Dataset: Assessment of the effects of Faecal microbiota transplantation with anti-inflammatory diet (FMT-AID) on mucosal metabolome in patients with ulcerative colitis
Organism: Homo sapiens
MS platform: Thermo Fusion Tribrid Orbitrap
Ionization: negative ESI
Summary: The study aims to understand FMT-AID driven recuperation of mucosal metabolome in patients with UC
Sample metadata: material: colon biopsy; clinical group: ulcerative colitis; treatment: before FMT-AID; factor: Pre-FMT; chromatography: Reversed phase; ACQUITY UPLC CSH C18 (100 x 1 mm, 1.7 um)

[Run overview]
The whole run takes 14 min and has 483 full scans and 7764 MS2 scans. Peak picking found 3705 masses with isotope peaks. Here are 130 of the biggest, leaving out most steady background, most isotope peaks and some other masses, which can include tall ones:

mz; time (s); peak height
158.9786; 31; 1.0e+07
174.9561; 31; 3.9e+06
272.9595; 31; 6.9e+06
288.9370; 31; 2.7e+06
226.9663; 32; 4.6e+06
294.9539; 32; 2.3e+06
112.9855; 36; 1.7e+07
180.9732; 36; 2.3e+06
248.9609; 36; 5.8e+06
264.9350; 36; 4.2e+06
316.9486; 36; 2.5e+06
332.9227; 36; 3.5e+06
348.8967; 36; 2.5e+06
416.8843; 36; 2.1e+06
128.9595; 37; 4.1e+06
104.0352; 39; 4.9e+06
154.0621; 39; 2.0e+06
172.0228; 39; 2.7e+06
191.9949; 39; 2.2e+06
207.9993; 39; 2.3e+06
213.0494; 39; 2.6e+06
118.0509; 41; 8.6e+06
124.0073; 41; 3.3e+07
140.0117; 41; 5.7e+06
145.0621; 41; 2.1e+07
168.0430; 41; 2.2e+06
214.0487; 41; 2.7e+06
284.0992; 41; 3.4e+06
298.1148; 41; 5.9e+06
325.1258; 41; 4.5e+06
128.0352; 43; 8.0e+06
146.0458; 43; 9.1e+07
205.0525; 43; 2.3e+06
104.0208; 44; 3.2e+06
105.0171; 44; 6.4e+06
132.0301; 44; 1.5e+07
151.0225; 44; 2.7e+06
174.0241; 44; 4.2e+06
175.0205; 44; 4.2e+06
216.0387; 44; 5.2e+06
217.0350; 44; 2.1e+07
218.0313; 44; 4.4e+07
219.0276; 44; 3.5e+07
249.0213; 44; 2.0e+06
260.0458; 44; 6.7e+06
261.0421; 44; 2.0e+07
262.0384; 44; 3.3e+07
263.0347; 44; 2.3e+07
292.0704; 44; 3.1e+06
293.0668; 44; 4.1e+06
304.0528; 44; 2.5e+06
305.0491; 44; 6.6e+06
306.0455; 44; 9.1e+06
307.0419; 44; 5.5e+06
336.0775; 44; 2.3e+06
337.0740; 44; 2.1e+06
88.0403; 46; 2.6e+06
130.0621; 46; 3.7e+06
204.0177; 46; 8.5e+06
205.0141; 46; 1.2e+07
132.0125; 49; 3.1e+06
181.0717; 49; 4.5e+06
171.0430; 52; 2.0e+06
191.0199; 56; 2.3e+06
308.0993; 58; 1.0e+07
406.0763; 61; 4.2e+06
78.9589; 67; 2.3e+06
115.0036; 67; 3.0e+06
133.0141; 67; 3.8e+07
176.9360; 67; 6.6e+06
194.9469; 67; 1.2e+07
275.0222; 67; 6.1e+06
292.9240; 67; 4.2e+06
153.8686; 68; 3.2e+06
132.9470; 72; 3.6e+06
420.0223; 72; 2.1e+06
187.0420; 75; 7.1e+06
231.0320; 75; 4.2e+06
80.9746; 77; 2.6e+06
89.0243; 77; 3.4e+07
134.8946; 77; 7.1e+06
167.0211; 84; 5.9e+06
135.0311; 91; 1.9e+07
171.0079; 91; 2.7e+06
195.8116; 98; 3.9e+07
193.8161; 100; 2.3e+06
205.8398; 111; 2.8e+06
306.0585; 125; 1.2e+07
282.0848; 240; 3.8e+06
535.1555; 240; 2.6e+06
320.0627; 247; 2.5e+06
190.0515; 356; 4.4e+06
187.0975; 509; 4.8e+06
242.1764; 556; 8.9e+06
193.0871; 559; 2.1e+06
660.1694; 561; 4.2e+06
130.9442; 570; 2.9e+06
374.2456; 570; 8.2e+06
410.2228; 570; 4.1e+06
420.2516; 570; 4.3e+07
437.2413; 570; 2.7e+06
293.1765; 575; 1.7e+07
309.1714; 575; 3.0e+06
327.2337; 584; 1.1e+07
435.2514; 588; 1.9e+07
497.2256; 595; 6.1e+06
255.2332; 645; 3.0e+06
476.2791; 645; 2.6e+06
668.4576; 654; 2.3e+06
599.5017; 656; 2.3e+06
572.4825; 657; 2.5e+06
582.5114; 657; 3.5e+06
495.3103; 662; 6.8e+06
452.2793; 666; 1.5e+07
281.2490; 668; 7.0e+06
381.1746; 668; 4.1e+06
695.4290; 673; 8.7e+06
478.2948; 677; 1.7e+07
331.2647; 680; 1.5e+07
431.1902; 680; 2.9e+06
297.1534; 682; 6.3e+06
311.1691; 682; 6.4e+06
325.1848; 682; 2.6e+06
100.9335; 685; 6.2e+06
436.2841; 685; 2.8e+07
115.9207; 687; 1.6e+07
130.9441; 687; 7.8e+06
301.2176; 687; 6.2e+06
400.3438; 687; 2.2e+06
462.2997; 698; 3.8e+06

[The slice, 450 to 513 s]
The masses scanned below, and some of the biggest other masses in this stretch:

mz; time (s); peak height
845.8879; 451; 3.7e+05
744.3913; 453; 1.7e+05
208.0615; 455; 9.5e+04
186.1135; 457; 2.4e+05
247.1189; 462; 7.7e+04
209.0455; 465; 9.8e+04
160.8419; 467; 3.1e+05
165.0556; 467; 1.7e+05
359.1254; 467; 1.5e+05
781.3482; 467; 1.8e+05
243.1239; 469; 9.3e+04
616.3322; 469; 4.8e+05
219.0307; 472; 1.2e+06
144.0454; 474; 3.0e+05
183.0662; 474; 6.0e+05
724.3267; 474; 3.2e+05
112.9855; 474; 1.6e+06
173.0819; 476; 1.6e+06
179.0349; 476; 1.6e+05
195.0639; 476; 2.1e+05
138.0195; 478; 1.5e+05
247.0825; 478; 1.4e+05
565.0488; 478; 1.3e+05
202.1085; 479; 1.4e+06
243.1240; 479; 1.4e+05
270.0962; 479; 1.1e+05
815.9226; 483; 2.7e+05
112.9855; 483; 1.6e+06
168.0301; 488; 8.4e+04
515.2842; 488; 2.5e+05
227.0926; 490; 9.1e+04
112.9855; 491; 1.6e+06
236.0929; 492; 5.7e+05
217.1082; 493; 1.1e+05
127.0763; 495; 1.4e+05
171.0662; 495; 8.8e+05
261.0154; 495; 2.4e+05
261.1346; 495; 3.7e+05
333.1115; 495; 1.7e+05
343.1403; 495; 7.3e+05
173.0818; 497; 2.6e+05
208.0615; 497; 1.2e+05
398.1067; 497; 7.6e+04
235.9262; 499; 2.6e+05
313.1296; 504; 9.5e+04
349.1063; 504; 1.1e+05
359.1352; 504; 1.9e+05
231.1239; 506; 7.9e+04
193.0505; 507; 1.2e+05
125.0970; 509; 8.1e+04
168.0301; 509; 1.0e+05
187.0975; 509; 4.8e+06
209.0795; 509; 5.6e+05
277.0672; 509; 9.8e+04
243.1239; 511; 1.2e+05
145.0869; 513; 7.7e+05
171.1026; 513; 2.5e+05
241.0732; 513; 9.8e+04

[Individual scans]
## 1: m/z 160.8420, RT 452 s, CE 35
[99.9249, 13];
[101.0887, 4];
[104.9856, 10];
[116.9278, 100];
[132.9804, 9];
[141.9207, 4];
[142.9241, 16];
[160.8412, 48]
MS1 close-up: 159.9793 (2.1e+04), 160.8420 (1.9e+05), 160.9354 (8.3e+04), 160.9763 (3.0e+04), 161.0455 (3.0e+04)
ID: Likely inorganic or metal-containing ion.

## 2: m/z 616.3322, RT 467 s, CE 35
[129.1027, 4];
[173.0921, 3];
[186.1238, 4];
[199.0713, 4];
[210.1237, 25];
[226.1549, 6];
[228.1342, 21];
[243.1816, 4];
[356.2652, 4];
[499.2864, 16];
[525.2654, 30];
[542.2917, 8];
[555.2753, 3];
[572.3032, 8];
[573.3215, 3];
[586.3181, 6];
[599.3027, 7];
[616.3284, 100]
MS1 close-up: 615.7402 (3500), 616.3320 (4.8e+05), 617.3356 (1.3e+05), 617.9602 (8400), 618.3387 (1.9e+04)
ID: Ion formula C26H46N7O10-; adduct and structure open. Class: Carboxylic acids and derivatives.
Annotated peaks: 129.1027 = C6H13N2O- | 173.0921 = C7H13N2O3- | 186.1238 = C8H16N3O2- | 199.0713 = C8H11N2O4- | 210.1237 = C10H16N3O2- | 226.1549 = C11H20N3O2- | 228.1342 = C10H18N3O3- | 243.1816 = C11H23N4O2- | 356.2652 = C17H34N5O3- | 499.2864 = C22H39N6O7- (loss of C4H7NO3) | 525.2654 = C23H37N6O8- (loss of C3H9NO2) | 542.2917 = C23H40N7O8- (loss of C3H6O2) | 555.2753 = C24H39N6O9- (loss of C2H7NO) | 573.3215 = C25H45N6O9- (loss of HNCO) | 586.3181 = C25H44N7O9- (loss of CH2O) | 599.3027 = C26H43N6O10- (loss of NH3) | 616.3284 = precursor

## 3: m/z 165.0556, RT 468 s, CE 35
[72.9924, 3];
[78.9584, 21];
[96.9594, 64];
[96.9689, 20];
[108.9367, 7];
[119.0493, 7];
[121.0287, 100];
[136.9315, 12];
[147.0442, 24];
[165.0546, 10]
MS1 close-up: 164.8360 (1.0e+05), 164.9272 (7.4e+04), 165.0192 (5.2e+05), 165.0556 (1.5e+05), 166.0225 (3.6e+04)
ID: Ion formula C9H9O3-; adduct and structure open.
Annotated peaks: 119.0493 = C8H7O- (loss of CH2O2) | 121.0287 = C7H5O2- (loss of C2H4O) | 147.0442 = C9H7O2- (loss of H2O) | 165.0546 = precursor

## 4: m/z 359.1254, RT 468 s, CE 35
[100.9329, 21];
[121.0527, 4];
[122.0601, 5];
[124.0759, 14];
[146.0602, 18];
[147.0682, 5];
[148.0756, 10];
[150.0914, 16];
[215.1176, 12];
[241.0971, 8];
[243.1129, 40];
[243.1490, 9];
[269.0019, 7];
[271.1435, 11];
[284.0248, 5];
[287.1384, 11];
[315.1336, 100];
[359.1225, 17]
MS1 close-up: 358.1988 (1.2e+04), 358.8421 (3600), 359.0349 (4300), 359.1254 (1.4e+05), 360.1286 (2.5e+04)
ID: Likely formula C18H20N2O6 ([M-H]-, ion C18H19N2O6-). Class: Tetrapyrroles and derivatives.
Ranked candidates for C18H20N2O6 [M-H]-: CC1=C(CCC(=O)O)C(=Cc2[nH]c(C=O)c(C)c2CCC(=O)O)NC1=O (in silico) 0.12 | something else 0.88
Annotated peaks: 122.0601 = C7H8NO- | 124.0759 = C7H10NO- | 146.0602 = C9H8NO- | 148.0756 = C9H10NO- | 150.0914 = C9H12NO- | 215.1176 = C13H15N2O- (loss of C5H4O5) | 241.0971 = C14H13N2O2- (loss of C4H6O4) | 243.1129 = C14H15N2O2- (loss of C4H4O4) | 243.1490 = C15H19N2O- (loss of C3O5) | 271.1435 = C16H19N2O2- (loss of C2O4) | 287.1384 = C16H19N2O3- (loss of C2O3) | 315.1336 = C17H19N2O4- (loss of CO2) | 359.1225 = precursor

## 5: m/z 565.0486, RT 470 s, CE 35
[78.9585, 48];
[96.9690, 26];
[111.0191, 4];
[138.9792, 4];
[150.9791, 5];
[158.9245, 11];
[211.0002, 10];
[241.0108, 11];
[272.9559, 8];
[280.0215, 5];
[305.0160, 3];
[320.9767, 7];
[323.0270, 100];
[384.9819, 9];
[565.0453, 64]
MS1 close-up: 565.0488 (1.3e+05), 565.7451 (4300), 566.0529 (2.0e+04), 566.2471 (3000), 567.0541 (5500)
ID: Neutral formula C15H24N2O17P2 ([M-H]-); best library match Uridine diphosphate glucose, SMILES O=c1nc(O)ccn1C1OC(COP(=O)(O)OP(=O)(O)OC2OC(CO)C(O)C(O)C2O)C(O)C1O. No standard was run, so an isomer is possible. Compound class: Nucleosides, nucleotides, and analogues > Pyrimidine nucleotides.
Annotated peaks: 78.9585 = O3P- | 96.9690 = H2O4P- | 111.0191 = C4H3N2O2- | 138.9792 = C2H4O5P- | 150.9791 = C3H4O5P- | 211.0002 = C5H8O7P- | 241.0108 = C6H10O8P- | 280.0215 = C8H11NO8P- | 305.0160 = C9H10N2O8P- | 320.9767 = C6H11O11P2- | 323.0270 = C9H12N2O9P- | 384.9819 = C9H11N2O11P2- (loss of C6H12O6) | 565.0453 = precursor

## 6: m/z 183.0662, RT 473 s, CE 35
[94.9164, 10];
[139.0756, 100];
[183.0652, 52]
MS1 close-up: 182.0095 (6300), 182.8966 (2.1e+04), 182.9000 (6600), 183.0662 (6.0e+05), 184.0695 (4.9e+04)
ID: Likely formula C9H12O4 ([M-H]-, ion C9H11O4-).
Ranked candidates for C9H12O4 [M-H]-: bicyclo[2.2.1]heptane-2,3-dicarboxylic acid, O=C(O)C1C2CCC(C2)C1C(=O)O 0.21 | 1-methylcyclohex-4-ene-1,2-dicarboxylic acid, CC1(C(=O)O)CC=CCC1C(=O)O 0.03 | something else 0.76
Annotated peaks: 139.0756 = C8H11O2- (loss of CO2) | 183.0652 = precursor

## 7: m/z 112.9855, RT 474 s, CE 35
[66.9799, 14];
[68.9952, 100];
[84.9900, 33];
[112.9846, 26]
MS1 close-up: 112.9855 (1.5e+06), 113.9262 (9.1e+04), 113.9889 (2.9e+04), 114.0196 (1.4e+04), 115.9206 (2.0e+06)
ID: Ion formula C2F3O2-; adduct and structure open. Class: Carboxylic acids and derivatives.
Annotated peaks: 68.9952 = CF3- (loss of CO2) | 84.9900 = CF3O- (loss of CO) | 112.9846 = precursor

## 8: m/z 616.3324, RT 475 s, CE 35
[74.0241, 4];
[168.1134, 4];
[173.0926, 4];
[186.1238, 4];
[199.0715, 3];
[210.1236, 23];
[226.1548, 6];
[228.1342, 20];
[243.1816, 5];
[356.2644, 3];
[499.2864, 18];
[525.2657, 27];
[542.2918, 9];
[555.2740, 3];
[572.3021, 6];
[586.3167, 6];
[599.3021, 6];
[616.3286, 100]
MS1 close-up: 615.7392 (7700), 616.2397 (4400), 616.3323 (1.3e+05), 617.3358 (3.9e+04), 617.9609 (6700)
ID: Ion formula C26H46N7O10-; adduct and structure open.
Annotated peaks: 74.0241 = C2H4NO2- | 168.1134 = C8H14N3O- | 173.0926 = C7H13N2O3- | 186.1238 = C8H16N3O2- | 199.0715 = C8H11N2O4- | 210.1236 = C10H16N3O2- | 226.1548 = C11H20N3O2- | 228.1342 = C10H18N3O3- | 243.1816 = C11H23N4O2- | 356.2644 = C17H34N5O3- | 499.2864 = C22H39N6O7- (loss of C4H7NO3) | 525.2657 = C23H37N6O8- (loss of C3H9NO2) | 542.2918 = C23H40N7O8- (loss of C3H6O2) | 555.2740 = C24H39N6O9- (loss of C2H7NO) | 572.3021 = C24H42N7O9- (loss of C2H4O) | 586.3167 = C25H44N7O9- (loss of CH2O) | 599.3021 = C26H43N6O10- (loss of NH3) | 616.3286 = precursor

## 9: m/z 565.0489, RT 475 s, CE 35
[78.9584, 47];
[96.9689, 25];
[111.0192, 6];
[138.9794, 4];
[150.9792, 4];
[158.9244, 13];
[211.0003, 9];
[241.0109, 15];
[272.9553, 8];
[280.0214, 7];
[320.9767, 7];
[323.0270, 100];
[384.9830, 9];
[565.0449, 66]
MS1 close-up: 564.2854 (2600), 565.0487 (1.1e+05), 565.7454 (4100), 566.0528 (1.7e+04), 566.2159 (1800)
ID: Uridine diphosphate glucose, C15H24N2O17P2, [M-H]-, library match (level 2). SMILES c1cc(O)nc(=O)n1C1OC(COP(=O)(O)OP(=O)(O)OC2OC(CO)C(O)C(O)C2O)C(O)C1O A positional isomer or stereoisomer could give the same spectrum.
Annotated peaks: 78.9584 = O3P- | 96.9689 = H2O4P- | 111.0192 = C4H3N2O2- | 138.9794 = C2H4O5P- | 150.9792 = C3H4O5P- | 211.0003 = C5H8O7P- | 241.0109 = C6H10O8P- | 272.9553 = C5H7O9P2- | 280.0214 = C8H11NO8P- | 320.9767 = C6H11O11P2- | 323.0270 = C9H12N2O9P- | 384.9830 = C9H11N2O11P2- (loss of C6H12O6) | 565.0449 = precursor

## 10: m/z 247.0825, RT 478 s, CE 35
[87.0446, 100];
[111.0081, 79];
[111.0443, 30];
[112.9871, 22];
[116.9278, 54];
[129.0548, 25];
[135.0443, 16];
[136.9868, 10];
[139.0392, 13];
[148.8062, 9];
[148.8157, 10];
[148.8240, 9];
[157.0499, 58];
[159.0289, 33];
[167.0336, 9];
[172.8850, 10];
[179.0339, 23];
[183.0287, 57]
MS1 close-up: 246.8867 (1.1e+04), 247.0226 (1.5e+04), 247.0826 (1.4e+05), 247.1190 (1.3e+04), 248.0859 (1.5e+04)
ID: Likely formula C10H16O7 ([M-H]-, ion C10H15O7-). Class: Carboxylic acids and derivatives.
Ranked candidates for C10H16O7 [M-H]-: CCOC(=O)CC(O)(CC(=O)OCC)C(=O)O 0.49 | 5-ethoxy-3-ethoxycarbonyl-3-hydroxy-5-oxopentanoic acid, CCOC(=O)CC(O)(CC(=O)O)C(=O)OCC 0.19 | something else 0.32
Annotated peaks: 87.0446 = C4H7O2- (loss of C6H8O5) | 111.0081 = C5H3O3- (loss of C5H12O4) | 111.0443 = C6H7O2- (loss of C4H8O5) | 112.9871 = C4HO4- (loss of C6H14O3) | 129.0548 = C6H9O3- (loss of C4H6O4) | 135.0443 = C8H7O2- | 139.0392 = C7H7O3- (loss of C3H8O4) | 157.0499 = C7H9O4- (loss of C3H6O3) | 159.0289 = C6H7O5- (loss of C4H8O2) | 167.0336 = C8H7O4- | 179.0339 = C9H7O4- | 183.0287 = C8H7O5-

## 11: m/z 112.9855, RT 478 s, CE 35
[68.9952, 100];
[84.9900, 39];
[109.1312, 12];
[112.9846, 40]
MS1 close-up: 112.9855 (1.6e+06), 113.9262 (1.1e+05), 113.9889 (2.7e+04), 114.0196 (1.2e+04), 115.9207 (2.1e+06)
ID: Ion formula C2F3O2-; adduct and structure open.
Annotated peaks: 68.9952 = CF3- (loss of CO2) | 84.9900 = CF3O- (loss of CO) | 112.9846 = precursor

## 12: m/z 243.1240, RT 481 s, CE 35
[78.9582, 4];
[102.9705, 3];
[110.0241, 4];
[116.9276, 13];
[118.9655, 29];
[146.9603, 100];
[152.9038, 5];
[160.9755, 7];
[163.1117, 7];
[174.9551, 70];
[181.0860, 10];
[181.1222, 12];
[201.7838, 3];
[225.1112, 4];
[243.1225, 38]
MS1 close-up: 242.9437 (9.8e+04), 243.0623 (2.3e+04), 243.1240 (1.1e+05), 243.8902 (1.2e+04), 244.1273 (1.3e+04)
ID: Ion formula C12H19O5-; adduct and structure open. A better scan would help confirm this. Some main peaks are unassigned, so the spectrum may be mixed. The spectrum may be mixed.

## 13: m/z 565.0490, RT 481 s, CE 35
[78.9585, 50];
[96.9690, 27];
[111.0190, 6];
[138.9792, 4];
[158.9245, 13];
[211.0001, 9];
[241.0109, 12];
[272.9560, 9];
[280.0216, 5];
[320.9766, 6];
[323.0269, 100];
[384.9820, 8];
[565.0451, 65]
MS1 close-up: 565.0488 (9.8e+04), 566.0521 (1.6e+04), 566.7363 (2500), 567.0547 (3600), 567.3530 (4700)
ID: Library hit: Uridine diphosphate glucose; C15H24N2O17P2; [M-H]-; O=c1nc(O)ccn1C1OC(COP(=O)(O)OP(=O)(O)OC2OC(CO)C(O)C(O)C2O)C(O)C1O. Isomers are not excluded. Compound class: Nucleosides, nucleotides, and analogues > Pyrimidine nucleotides.
Annotated peaks: 78.9585 = O3P- | 96.9690 = H2O4P- | 111.0190 = C4H3N2O2- | 138.9792 = C2H4O5P- | 211.0001 = C5H8O7P- | 241.0109 = C6H10O8P- | 280.0216 = C8H11NO8P- | 320.9766 = C6H11O11P2- | 323.0269 = C9H12N2O9P- | 384.9820 = C9H11N2O11P2- (loss of C6H12O6) | 565.0451 = precursor

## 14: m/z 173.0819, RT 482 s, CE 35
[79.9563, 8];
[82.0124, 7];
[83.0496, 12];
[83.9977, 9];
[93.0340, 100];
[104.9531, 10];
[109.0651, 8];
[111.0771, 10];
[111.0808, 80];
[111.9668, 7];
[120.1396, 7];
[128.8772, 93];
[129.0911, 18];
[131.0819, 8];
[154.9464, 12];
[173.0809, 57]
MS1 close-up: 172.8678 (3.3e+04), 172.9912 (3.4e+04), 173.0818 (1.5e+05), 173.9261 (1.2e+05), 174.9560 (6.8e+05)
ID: Ion formula C8H13O4-; adduct and structure open.
Ranked candidates for C8H14O4 [M-H]-: Suberic acid, O=C(O)CCCCCCC(=O)O 0.13 | something else 0.87
Annotated peaks: 83.0496 = C5H7O- (loss of C3H6O3) | 93.0340 = C6H5O- | 109.0651 = C7H9O- (loss of CH2O2 + H2O) | 111.0808 = C7H11O- (loss of CH2O3) | 129.0911 = C7H13O2- (loss of CO2) | 173.0809 = precursor

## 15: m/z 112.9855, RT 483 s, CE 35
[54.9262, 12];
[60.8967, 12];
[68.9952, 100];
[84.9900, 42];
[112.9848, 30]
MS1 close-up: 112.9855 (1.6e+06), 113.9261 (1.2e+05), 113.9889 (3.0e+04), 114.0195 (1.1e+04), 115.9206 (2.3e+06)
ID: Ion formula C2F3O2-; adduct and structure open.
Annotated peaks: 68.9952 = CF3- (loss of CO2) | 84.9900 = CF3O- (loss of CO) | 112.9848 = precursor

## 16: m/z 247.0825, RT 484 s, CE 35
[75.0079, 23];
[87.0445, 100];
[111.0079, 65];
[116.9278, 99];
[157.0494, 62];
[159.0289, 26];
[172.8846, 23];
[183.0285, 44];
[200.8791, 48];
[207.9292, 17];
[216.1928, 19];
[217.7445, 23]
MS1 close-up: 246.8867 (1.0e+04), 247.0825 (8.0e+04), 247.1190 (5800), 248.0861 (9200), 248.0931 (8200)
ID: Likely formula C10H16O7 ([M-H]-, ion C10H15O7-). Class: Carboxylic acids and derivatives.
Ranked candidates for C10H16O7 [M-H]-: CCOC(=O)CC(O)(CC(=O)OCC)C(=O)O 0.49 | 5-ethoxy-3-ethoxycarbonyl-3-hydroxy-5-oxopentanoic acid, CCOC(=O)CC(O)(CC(=O)O)C(=O)OCC 0.19 | something else 0.32
Annotated peaks: 75.0079 = C2H3O3- (loss of C8H12O4) | 87.0445 = C4H7O2- (loss of C6H8O5) | 111.0079 = C5H3O3- (loss of C5H12O4) | 157.0494 = C7H9O4- (loss of C3H6O3) | 159.0289 = C6H7O5- (loss of C4H8O2) | 183.0285 = C8H7O5-

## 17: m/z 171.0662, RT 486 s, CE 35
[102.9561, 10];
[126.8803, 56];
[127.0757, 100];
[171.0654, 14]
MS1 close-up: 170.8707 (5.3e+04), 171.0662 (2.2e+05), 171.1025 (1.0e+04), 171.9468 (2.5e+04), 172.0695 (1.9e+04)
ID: Likely formula C8H12O4 ([M-H]-, ion C8H11O4-).
Ranked candidates for C8H12O4 [M-H]-: 1,4-Cyclohexanedicarboxylic acid, O=C(O)C1CCC(C(=O)O)CC1 0.20 | cyclohexane-1,1-dicarboxylic acid, O=C(O)C1(C(=O)O)CCCCC1 0.07 | 1,2-Cyclohexanedicarboxylic acid, O=C(O)C1CCCCC1C(=O)O 0.06 | 1,3-Cyclohexanedicarboxylic acid, O=C(O)C1CCCC(C(=O)O)C1 0.05 | something else 0.62
Annotated peaks: 127.0757 = C7H11O2- (loss of CO2) | 171.0654 = precursor

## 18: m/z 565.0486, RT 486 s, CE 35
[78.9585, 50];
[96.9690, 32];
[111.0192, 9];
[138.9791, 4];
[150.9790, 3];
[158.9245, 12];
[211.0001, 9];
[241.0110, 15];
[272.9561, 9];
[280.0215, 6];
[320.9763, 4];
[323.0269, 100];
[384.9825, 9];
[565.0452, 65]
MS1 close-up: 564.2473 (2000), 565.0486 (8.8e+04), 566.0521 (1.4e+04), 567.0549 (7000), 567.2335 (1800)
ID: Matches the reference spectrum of Uridine diphosphate glucose. Formula C15H24N2O17P2, ion [M-H]-, structure O=c1nc(O)ccn1C1OC(COP(=O)(O)OP(=O)(O)OC2OC(CO)C(O)C(O)C2O)C(O)C1O. Isomers are not excluded.
Annotated peaks: 78.9585 = O3P- | 96.9690 = H2O4P- | 111.0192 = C4H3N2O2- | 138.9791 = C2H4O5P- | 150.9790 = C3H4O5P- | 211.0001 = C5H8O7P- | 241.0110 = C6H10O8P- | 280.0215 = C8H11NO8P- | 320.9763 = C6H11O11P2- | 323.0269 = C9H12N2O9P- | 384.9825 = C9H11N2O11P2- (loss of C6H12O6) | 565.0452 = precursor

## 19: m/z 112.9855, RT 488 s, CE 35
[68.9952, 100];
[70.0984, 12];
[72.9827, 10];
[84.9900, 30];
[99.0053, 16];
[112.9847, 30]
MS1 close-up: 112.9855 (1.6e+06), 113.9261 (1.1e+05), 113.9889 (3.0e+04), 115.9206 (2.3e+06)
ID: Ion formula C2F3O2-; adduct and structure open. Class: Carboxylic acids and derivatives.
Annotated peaks: 68.9952 = CF3- (loss of CO2) | 84.9900 = CF3O- (loss of CO) | 112.9847 = precursor

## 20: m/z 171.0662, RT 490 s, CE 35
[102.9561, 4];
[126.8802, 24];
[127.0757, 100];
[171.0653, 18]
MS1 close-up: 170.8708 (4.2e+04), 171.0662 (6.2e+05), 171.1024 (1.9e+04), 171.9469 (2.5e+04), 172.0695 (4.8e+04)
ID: Likely formula C8H12O4 ([M-H]-, ion C8H11O4-).
Ranked candidates for C8H12O4 [M-H]-: 1,4-Cyclohexanedicarboxylic acid, O=C(O)C1CCC(C(=O)O)CC1 0.20 | cyclohexane-1,1-dicarboxylic acid, O=C(O)C1(C(=O)O)CCCCC1 0.07 | 1,2-Cyclohexanedicarboxylic acid, O=C(O)C1CCCCC1C(=O)O 0.06 | 1,3-Cyclohexanedicarboxylic acid, O=C(O)C1CCCC(C(=O)O)C1 0.05 | something else 0.62
Annotated peaks: 127.0757 = C7H11O2- (loss of CO2) | 171.0653 = precursor

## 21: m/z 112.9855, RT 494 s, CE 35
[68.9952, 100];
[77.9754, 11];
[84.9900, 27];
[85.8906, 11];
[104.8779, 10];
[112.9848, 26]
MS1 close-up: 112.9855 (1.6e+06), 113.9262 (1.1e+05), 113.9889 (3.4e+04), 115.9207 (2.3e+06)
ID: Ion formula C2F3O2-; adduct and structure open. Class: Carboxylic acids and derivatives.
Annotated peaks: 68.9952 = CF3- (loss of CO2) | 84.9900 = CF3O- (loss of CO) | 112.9848 = precursor

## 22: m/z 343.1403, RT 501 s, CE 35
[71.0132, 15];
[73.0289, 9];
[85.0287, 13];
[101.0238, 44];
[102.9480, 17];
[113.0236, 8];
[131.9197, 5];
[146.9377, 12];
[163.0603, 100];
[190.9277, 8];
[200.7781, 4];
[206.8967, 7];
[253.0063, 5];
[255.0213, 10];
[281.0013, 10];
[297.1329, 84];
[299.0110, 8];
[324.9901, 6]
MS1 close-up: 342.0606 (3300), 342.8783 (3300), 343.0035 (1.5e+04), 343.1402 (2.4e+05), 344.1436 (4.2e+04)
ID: Ion formula C16H23O8-; adduct and structure open.
Annotated peaks: 71.0132 = C3H3O2- | 73.0289 = C3H5O2- | 85.0287 = C4H5O2- | 101.0238 = C4H5O3- | 113.0236 = C5H5O3- | 163.0603 = C6H11O5- (loss of C10H12O3) | 297.1329 = C15H21O6- (loss of CH2O2)

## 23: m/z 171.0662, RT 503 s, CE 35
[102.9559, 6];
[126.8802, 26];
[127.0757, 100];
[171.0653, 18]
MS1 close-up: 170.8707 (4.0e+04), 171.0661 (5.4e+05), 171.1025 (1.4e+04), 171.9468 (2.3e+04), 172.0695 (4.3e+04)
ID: Likely formula C8H12O4 ([M-H]-, ion C8H11O4-).
Ranked candidates for C8H12O4 [M-H]-: 1,4-Cyclohexanedicarboxylic acid, O=C(O)C1CCC(C(=O)O)CC1 0.20 | cyclohexane-1,1-dicarboxylic acid, O=C(O)C1(C(=O)O)CCCCC1 0.07 | 1,2-Cyclohexanedicarboxylic acid, O=C(O)C1CCCCC1C(=O)O 0.06 | 1,3-Cyclohexanedicarboxylic acid, O=C(O)C1CCCC(C(=O)O)C1 0.05 | something else 0.62
Annotated peaks: 127.0757 = C7H11O2- (loss of CO2) | 171.0653 = precursor

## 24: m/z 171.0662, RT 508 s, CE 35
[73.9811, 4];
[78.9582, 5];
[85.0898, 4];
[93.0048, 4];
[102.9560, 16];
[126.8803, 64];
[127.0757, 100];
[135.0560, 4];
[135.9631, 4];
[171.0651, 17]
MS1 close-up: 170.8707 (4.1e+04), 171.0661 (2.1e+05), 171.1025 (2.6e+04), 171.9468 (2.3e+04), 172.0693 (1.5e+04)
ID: Likely formula C8H12O4 ([M-H]-, ion C8H11O4-).
Ranked candidates for C8H12O4 [M-H]-: 1,4-Cyclohexanedicarboxylic acid, O=C(O)C1CCC(C(=O)O)CC1 0.20 | cyclohexane-1,1-dicarboxylic acid, O=C(O)C1(C(=O)O)CCCCC1 0.07 | 1,2-Cyclohexanedicarboxylic acid, O=C(O)C1CCCCC1C(=O)O 0.06 | 1,3-Cyclohexanedicarboxylic acid, O=C(O)C1CCCC(C(=O)O)C1 0.05 | something else 0.62
Annotated peaks: 127.0757 = C7H11O2- (loss of CO2) | 171.0651 = precursor

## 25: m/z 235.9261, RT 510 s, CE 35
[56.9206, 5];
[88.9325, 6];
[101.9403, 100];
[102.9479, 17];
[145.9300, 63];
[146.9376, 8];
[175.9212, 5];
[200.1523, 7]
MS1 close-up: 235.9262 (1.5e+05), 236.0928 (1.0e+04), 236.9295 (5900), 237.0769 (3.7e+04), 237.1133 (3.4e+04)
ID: Likely inorganic or metal-containing ion.

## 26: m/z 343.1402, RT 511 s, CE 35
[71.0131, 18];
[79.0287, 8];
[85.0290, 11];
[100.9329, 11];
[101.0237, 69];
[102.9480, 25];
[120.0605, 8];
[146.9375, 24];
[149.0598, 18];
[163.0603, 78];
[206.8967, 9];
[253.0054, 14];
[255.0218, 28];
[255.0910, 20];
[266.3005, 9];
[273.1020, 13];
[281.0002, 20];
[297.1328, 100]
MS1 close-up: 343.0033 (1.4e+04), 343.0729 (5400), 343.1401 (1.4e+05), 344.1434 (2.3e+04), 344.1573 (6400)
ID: Ion formula C16H23O8-; adduct and structure open.
Annotated peaks: 71.0131 = C3H3O2- | 85.0290 = C4H5O2- | 101.0237 = C4H5O3- | 149.0598 = C9H9O2- (loss of C7H14O6) | 163.0603 = C6H11O5- (loss of C10H12O3) | 297.1328 = C15H21O6- (loss of CH2O2)

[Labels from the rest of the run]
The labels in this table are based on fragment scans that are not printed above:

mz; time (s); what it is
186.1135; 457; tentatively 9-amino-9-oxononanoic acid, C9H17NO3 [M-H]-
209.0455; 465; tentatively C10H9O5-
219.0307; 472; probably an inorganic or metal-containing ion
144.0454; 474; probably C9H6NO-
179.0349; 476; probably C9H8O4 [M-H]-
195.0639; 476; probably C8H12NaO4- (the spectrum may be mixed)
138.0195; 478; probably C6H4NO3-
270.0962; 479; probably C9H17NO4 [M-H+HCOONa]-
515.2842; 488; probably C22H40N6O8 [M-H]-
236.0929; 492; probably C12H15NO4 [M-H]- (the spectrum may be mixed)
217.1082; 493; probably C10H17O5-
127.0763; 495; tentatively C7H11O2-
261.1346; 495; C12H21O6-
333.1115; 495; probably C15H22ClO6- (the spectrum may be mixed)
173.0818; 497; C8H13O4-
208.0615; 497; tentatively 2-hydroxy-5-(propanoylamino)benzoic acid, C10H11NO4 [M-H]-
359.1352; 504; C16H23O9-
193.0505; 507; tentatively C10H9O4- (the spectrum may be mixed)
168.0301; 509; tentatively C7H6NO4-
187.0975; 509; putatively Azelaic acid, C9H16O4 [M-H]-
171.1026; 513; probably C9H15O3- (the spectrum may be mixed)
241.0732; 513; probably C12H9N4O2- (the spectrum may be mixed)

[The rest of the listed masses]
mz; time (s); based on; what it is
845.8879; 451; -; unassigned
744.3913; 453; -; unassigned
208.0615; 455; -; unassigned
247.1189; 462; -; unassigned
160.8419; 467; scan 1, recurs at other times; probably an inorganic or metal-containing ion (perhaps background, or a peak's tail)
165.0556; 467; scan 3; C9H9O3-
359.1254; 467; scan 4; probably C18H20N2O6 [M-H]-
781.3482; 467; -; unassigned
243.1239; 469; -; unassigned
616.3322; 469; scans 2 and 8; C26H46N7O10-
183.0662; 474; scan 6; probably C9H12O4 [M-H]-
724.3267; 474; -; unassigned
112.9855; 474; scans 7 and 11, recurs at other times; C2F3O2- (perhaps background, or a peak's tail)
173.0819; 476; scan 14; C8H13O4-
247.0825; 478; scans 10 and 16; probably C10H16O7 [M-H]-
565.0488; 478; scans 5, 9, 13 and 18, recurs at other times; putatively Uridine diphosphate glucose or an isomer, C15H24N2O17P2 [M-H]- (perhaps background, or a peak's tail)
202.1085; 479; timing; probably [M-H]- of the molecule that gives 270.0962 (C9H17NO4)
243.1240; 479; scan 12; probably C12H19O5- (the spectrum may be mixed)
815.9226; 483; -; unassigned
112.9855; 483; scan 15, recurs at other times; C2F3O2- (perhaps background, or a peak's tail)
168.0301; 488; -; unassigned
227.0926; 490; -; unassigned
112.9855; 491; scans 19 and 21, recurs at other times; C2F3O2- (perhaps background, or a peak's tail)
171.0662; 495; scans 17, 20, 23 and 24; probably C8H12O4 [M-H]-
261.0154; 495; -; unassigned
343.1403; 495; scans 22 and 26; C16H23O8-
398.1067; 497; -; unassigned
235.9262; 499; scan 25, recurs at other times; probably an inorganic or metal-containing ion (perhaps background, or a peak's tail)
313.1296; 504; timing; probably [M-H]- of the molecule that gives 359.1352 (C15H22O7)
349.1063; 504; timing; probably [M+Cl]- of the molecule that gives 359.1352 (C15H22O7)
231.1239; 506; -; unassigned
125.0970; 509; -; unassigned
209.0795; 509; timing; probably [M+Na-2H]- of the molecule that gives 187.0975 (putatively Azelaic acid)
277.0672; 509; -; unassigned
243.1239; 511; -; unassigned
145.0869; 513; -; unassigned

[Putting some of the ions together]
- At 479 s, 2 masses probably come from one molecule, C9H17NO4: 270.0962 [M-H+HCOONa]- and 202.1085 [M-H]-.
- At 504 s, 3 masses probably come from one molecule, C15H22O7: 359.1352 [M+HCOO]-, 313.1296 [M-H]- and 349.1063 [M+Cl]-.
- At 509 s, 2 masses probably come from one molecule, putatively Azelaic acid (C9H16O4): 187.0975 [M-H]- and 209.0795 [M+Na-2H]-.